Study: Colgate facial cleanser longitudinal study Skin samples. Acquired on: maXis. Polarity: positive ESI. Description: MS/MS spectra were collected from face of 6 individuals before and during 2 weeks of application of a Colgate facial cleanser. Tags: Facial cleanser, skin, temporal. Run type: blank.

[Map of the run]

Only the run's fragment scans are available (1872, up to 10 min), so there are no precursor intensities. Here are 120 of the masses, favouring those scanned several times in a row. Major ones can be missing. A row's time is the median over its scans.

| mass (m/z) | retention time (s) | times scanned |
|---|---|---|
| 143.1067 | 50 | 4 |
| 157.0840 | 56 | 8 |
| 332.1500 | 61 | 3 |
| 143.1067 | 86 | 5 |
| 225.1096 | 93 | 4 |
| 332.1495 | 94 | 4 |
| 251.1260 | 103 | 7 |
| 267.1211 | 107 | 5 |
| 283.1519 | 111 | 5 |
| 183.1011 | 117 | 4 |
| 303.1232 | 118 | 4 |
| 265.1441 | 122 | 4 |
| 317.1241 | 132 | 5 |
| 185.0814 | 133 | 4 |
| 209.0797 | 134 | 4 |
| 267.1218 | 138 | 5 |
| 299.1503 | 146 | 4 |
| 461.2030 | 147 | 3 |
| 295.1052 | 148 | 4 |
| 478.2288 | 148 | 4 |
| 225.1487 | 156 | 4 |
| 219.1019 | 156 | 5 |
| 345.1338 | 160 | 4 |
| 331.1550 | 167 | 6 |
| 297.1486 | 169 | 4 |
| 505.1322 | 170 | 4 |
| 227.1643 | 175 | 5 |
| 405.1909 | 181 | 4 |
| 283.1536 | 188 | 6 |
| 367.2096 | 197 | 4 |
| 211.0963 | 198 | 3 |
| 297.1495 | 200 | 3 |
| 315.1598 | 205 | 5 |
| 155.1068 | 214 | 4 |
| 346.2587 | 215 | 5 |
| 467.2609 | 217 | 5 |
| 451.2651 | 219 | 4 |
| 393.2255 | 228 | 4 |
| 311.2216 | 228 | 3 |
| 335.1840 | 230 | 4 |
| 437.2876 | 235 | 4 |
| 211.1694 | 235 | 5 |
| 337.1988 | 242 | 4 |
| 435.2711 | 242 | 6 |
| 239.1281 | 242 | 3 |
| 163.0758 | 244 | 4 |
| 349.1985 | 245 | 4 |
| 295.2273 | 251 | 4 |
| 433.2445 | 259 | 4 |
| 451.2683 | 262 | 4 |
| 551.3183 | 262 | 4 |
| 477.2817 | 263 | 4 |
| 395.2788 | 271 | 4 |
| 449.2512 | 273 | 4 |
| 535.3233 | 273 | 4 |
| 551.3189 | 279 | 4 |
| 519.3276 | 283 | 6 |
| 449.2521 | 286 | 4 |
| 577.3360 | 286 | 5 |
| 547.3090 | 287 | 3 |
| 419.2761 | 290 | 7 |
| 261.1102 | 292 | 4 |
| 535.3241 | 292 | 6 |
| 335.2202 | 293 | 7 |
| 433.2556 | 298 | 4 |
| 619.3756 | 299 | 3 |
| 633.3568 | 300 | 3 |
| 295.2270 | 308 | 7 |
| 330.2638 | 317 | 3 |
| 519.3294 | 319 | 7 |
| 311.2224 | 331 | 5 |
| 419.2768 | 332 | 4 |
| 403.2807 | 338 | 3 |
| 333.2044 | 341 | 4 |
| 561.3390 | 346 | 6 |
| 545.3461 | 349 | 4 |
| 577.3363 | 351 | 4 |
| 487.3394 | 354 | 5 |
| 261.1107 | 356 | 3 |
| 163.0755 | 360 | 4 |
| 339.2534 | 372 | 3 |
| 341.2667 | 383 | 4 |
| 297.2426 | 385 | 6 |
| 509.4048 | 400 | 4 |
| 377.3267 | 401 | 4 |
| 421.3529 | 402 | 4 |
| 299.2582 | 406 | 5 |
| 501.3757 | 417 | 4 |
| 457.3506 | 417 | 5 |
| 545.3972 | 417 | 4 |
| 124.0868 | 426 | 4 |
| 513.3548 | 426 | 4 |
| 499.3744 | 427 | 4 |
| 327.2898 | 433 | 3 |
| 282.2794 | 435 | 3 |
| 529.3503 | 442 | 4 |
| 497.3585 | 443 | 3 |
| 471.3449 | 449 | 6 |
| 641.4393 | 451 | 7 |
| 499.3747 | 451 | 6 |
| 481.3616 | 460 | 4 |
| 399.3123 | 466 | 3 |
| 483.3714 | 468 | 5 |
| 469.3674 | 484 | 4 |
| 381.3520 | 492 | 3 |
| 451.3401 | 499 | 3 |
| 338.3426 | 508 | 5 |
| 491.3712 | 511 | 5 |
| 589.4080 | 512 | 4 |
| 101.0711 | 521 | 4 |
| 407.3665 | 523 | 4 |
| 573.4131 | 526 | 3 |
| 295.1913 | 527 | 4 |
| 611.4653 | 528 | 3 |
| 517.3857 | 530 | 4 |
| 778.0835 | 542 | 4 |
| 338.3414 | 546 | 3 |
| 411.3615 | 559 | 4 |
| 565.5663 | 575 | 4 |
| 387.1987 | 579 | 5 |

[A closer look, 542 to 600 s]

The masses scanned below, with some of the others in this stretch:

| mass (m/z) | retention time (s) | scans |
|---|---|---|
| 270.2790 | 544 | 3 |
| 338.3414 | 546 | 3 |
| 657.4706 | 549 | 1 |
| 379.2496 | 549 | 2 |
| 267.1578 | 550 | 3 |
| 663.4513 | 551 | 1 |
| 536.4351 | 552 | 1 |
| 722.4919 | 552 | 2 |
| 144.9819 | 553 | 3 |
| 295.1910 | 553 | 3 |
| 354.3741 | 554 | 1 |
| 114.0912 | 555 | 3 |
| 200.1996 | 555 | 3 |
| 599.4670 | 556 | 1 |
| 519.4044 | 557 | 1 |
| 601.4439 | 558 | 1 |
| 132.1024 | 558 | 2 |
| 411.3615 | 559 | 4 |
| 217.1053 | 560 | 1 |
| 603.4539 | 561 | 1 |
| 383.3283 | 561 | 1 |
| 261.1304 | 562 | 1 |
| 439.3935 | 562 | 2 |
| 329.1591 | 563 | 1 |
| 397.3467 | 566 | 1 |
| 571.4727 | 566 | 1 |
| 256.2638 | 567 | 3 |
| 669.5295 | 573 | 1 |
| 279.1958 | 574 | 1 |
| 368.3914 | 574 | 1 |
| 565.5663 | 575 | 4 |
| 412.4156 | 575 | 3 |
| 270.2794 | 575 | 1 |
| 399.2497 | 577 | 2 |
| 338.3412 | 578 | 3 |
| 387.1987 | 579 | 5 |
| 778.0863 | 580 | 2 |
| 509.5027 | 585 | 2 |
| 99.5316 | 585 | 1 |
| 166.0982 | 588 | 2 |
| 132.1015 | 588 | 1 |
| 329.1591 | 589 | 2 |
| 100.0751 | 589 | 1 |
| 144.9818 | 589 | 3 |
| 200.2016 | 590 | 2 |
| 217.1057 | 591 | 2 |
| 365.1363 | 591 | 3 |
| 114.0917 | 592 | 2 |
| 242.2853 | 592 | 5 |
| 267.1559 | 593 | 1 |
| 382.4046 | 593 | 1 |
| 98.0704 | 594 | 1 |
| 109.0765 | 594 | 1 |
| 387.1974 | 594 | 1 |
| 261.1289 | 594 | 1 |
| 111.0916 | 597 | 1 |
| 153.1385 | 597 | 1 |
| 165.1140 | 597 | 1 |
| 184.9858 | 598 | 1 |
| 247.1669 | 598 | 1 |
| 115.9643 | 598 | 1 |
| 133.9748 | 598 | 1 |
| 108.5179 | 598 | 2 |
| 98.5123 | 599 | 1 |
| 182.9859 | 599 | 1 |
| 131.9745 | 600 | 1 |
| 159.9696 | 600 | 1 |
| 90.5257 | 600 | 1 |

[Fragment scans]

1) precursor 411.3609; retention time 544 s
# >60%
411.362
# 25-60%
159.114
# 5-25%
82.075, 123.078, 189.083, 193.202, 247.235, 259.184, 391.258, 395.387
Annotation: Best ion formula, uncertain: C29H47O+. This scan alone may not settle the call. Much of the strong signal is not assigned to this ion.

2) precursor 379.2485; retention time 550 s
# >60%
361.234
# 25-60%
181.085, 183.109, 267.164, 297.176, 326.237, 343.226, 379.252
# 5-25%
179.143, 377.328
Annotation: Losses from the precursor: 2 H2O to 343.226.

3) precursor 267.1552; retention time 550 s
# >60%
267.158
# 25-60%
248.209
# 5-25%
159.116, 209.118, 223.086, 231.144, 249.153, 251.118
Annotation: Best ion formula, uncertain: C13H24NaO4+. This scan alone may not settle the call.

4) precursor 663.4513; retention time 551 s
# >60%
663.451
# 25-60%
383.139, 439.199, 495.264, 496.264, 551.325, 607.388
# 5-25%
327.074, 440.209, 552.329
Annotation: Likely Tris(2,4-di-tert-butylphenyl)phosphate, CC(C)(C)c1ccc(OP(=O)(Oc2ccc(C(C)(C)C)cc2C(C)(C)C)Oc2ccc(C(C)(C)C)cc2C(C)(C)C)c(C(C)(C)C)c1 (C42H63O4P, [M+H]+).
Peak formulas, by exact mass: 383.139: C22H24O4P+; 439.199: C26H32O4P+; 495.264: C30H40O4P+; 551.325: C34H48O4P+; 607.388: C38H56O4P+ (loss of C4H8); 663.451: C42H64O4P+ precursor
Chance of each structure for C42H63O4P [M+H]+: 0.81 Tris(2,4-di-tert-butylphenyl)phosphate, CC(C)(C)c1ccc(OP(=O)(Oc2ccc(C(C)(C)C)cc2C(C)(C)C)Oc2ccc(C(C)(C)C)cc2C(C)(C)C)c(C(C)(C)C)c1; 0.19 other

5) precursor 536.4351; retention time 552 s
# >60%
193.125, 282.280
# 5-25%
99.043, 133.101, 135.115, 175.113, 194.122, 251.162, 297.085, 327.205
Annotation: Small ions: 133.101 C10H13+.

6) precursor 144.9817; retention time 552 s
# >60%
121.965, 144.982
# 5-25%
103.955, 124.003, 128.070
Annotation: Best ion formula, uncertain: C5H2N2NaS+. This scan alone may not settle the call.

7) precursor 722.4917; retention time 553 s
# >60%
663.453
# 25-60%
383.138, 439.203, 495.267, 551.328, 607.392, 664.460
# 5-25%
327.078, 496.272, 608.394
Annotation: Best ion formula, uncertain: C44H69NO5P+.
Peak formulas, by exact mass: 383.138: C22H24O4P+; 439.203: C26H32O4P+; 495.267: C30H40O4P+; 551.328: C34H48O4P+; 607.392: C38H56O4P+; 663.453: C42H64O4P+ (loss of C2H5NO)

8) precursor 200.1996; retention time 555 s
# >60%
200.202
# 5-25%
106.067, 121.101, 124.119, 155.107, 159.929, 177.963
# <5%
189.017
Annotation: Best ion formula, uncertain: C12H26NO+. This scan alone may not settle the call.

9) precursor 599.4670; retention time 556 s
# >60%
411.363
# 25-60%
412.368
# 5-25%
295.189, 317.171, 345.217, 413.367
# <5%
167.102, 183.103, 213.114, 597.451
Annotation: Likely formula C38H62O5 ([M+H]+, ion C38H63O5+). This scan alone may not settle the call.
Peak formulas, by exact mass: 183.103: C10H15O3+; 295.189: C17H27O4+; 411.363: C29H47O+
Chance of each structure for C38H62O5 [M+H]+: 0.13 CCC(CCC(C)C1CCC2C3C(=O)C=C4CC(OC(=O)CCCCCCCC(=O)O)CCC4(C)C3CCC12C)C(C)C (in silico); 0.87 other

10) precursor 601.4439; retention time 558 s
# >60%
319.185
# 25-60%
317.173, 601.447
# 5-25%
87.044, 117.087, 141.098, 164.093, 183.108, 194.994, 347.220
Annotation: Best ion formula, uncertain: C37H61O6+. This scan alone may not settle the call. Much of the strong signal is not assigned to this ion.

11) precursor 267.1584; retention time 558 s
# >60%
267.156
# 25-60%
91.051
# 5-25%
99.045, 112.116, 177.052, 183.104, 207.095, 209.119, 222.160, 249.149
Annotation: The ion is C15H23O4+. This scan alone may not settle the call.

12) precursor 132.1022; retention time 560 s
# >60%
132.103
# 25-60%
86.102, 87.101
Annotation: The ion is C6H14NO2+. This scan alone may not settle the call.

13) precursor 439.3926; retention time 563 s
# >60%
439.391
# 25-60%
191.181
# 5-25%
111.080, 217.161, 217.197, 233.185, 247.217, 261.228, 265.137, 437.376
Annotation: Best ion formula, uncertain: C31H51O+. Much of the strong signal is not assigned to this ion.

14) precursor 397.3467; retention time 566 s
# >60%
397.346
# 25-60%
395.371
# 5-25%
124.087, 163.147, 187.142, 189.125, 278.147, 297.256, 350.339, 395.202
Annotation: Unknown.

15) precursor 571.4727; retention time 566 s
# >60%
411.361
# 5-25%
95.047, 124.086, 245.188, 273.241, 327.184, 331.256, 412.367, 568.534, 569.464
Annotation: Best ion formula, uncertain: C37H63O4+. This scan alone may not settle the call.

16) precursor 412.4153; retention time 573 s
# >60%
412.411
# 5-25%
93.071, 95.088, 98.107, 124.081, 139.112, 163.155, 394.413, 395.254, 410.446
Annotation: Best ion formula, uncertain: C26H54NO2+. This scan alone may not settle the call.

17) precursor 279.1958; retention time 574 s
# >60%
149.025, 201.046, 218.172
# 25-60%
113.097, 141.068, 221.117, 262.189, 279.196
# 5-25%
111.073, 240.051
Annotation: Best ion formula, uncertain: C17H27O3+. This scan alone may not settle the call.

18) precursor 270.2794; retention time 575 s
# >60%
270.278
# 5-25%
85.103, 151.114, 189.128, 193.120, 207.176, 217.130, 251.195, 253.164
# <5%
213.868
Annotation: Best ion formula, uncertain: C17H36NO+. This scan alone may not settle the call.

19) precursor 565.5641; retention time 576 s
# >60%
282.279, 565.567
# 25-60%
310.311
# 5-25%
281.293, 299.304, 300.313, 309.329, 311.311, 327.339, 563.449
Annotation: Tentatively N-[2-(hexadecanoylamino)ethyl]octadecanamide, CCCCCCCCCCCCCCCCCC(=O)NCCNC(=O)CCCCCCCCCCCCCCC or a related isomer (C36H72N2O2, [M+H]+). This scan alone may not settle the call.
Peak formulas, by exact mass: 281.293: C18H37N2+; 282.279: C18H36NO+; 299.304: C18H39N2O+; 310.311: C20H40NO+; 327.339: C20H43N2O+; 565.567: C36H73N2O2+ precursor

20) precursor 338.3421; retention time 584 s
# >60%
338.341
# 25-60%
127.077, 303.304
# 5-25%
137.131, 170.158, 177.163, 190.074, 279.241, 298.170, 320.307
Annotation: The ion is C22H44NO+. This scan alone may not settle the call.

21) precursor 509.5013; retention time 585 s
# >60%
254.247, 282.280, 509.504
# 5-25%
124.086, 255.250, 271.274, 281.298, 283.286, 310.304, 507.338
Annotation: Best ion formula, uncertain: C32H65N2O2+. This scan alone may not settle the call.
Peak formulas, by exact mass: 254.247: C16H32NO+; 271.274: C16H35N2O+; 282.280: C18H36NO+; 509.504: C32H65N2O2+ precursor
Chance of each structure for C32H64N2O2 [M+H]+: 0.10 N-[2-(tetradecanoylamino)ethyl]hexadecanamide, CCCCCCCCCCCCCCCC(=O)NCCNC(=O)CCCCCCCCCCCCC; 0.90 other

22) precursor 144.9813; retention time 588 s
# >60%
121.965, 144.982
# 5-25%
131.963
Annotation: Likely inorganic or metal-containing ion.

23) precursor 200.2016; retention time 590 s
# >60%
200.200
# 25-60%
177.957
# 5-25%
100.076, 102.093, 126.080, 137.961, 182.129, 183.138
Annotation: The ion is C12H26NO+. This scan alone may not settle the call.

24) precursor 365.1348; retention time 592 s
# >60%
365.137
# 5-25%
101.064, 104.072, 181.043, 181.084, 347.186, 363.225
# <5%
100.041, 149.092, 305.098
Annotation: Best ion formula, uncertain: C20H22NaO5+. This ion alone may not settle the call.

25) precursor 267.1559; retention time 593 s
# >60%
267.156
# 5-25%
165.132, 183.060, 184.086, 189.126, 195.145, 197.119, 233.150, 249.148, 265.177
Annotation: The ion is C13H24NaO4+. This scan alone may not settle the call.

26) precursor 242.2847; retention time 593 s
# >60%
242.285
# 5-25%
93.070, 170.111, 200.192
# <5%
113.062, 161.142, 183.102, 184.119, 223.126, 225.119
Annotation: Best ion formula, uncertain: C16H36N+.

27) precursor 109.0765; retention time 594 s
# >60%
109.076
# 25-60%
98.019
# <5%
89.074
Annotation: Best ion formula, uncertain: C6H9N2+. This scan alone may not settle the call.

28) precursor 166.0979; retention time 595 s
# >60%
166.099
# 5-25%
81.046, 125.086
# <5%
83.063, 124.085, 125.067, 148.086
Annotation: Best ion formula, uncertain: C8H12N3O+. This scan alone may not settle the call.

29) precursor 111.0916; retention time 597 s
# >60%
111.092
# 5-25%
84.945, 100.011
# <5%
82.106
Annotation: Best ion formula, uncertain: C6H11N2+.

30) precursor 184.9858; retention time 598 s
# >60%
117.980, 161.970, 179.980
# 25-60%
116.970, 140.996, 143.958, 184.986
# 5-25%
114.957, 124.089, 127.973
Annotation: Likely inorganic or metal-containing ion.

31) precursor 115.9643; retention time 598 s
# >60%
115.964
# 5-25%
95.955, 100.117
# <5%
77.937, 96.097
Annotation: Likely inorganic or metal-containing ion. This scan alone may not settle the call.

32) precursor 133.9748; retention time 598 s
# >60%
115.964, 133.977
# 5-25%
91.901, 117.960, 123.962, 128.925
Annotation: Likely inorganic or metal-containing ion. This scan alone may not settle the call.

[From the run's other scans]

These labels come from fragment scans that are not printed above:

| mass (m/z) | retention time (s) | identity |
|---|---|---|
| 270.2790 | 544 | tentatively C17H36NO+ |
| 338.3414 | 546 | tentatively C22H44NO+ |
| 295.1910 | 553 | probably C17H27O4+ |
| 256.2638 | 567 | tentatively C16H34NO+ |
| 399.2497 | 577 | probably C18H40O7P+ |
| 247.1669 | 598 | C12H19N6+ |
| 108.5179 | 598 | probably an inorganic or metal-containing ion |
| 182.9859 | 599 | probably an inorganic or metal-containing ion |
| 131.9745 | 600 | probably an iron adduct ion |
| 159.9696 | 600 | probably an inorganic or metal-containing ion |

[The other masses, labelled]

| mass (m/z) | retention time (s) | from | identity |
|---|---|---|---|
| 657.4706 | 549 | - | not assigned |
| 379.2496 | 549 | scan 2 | not assigned |
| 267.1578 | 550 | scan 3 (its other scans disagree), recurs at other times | tentatively C13H24NaO4+ (perhaps background, or a peak's tail) |
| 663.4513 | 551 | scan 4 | likely Tris(2,4-di-tert-butylphenyl)phosphate, C42H63O4P [M+H]+, usually a lab contaminant |
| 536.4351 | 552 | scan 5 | not assigned |
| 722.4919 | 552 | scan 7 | tentatively C44H69NO5P+ |
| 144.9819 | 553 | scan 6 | tentatively C5H2N2NaS+ |
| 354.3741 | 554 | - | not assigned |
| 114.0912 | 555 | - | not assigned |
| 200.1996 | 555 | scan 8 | tentatively C12H26NO+ |
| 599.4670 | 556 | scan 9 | probably C38H62O5 [M+H]+ |
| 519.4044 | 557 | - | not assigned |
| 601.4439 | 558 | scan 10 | tentatively C37H61O6+ (the spectrum may be mixed) |
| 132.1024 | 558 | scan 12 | probably C6H14NO2+ |
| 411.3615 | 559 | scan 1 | tentatively C29H47O+ (the spectrum may be mixed) |
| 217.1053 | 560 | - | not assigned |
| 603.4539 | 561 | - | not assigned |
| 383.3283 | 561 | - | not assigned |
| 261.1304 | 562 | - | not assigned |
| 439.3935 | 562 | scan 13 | tentatively C31H51O+ (the spectrum may be mixed) |
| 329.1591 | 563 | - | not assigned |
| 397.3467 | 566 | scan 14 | not assigned |
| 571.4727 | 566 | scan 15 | tentatively C37H63O4+ |
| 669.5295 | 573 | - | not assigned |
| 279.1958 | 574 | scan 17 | tentatively C17H27O3+ |
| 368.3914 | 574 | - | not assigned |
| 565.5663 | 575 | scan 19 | tentatively N-[2-(hexadecanoylamino)ethyl]octadecanamide or an isomer, C36H72N2O2 [M+H]+, usually a lab contaminant |
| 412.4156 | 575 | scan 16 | tentatively C26H54NO2+ |
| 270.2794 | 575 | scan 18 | tentatively C17H36NO+ |
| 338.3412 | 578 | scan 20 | probably C22H44NO+ |
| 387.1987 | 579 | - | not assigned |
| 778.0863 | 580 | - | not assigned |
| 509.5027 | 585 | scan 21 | tentatively C32H65N2O2+ |
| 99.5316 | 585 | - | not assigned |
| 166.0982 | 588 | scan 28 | tentatively C8H12N3O+ |
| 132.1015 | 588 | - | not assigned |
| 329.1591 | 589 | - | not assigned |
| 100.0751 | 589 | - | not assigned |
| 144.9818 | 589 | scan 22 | probably an inorganic or metal-containing ion |
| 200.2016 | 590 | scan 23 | probably C12H26NO+ |
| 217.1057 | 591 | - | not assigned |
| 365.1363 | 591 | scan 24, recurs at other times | tentatively C20H22NaO5+ (perhaps background, or a peak's tail) |
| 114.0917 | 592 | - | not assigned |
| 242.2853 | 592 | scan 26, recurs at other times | tentatively C16H36N+ (perhaps background, or a peak's tail) |
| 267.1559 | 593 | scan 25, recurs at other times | probably C13H24NaO4+ (perhaps background, or a peak's tail) |
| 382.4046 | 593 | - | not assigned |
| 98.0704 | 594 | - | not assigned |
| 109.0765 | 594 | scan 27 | tentatively C6H9N2+ |
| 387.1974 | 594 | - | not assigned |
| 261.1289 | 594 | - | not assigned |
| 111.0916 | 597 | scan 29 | tentatively C6H11N2+ |
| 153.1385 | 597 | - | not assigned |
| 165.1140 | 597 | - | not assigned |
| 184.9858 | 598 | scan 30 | probably an inorganic or metal-containing ion |
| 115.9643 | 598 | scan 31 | probably an inorganic or metal-containing ion |
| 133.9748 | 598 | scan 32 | probably an inorganic or metal-containing ion |
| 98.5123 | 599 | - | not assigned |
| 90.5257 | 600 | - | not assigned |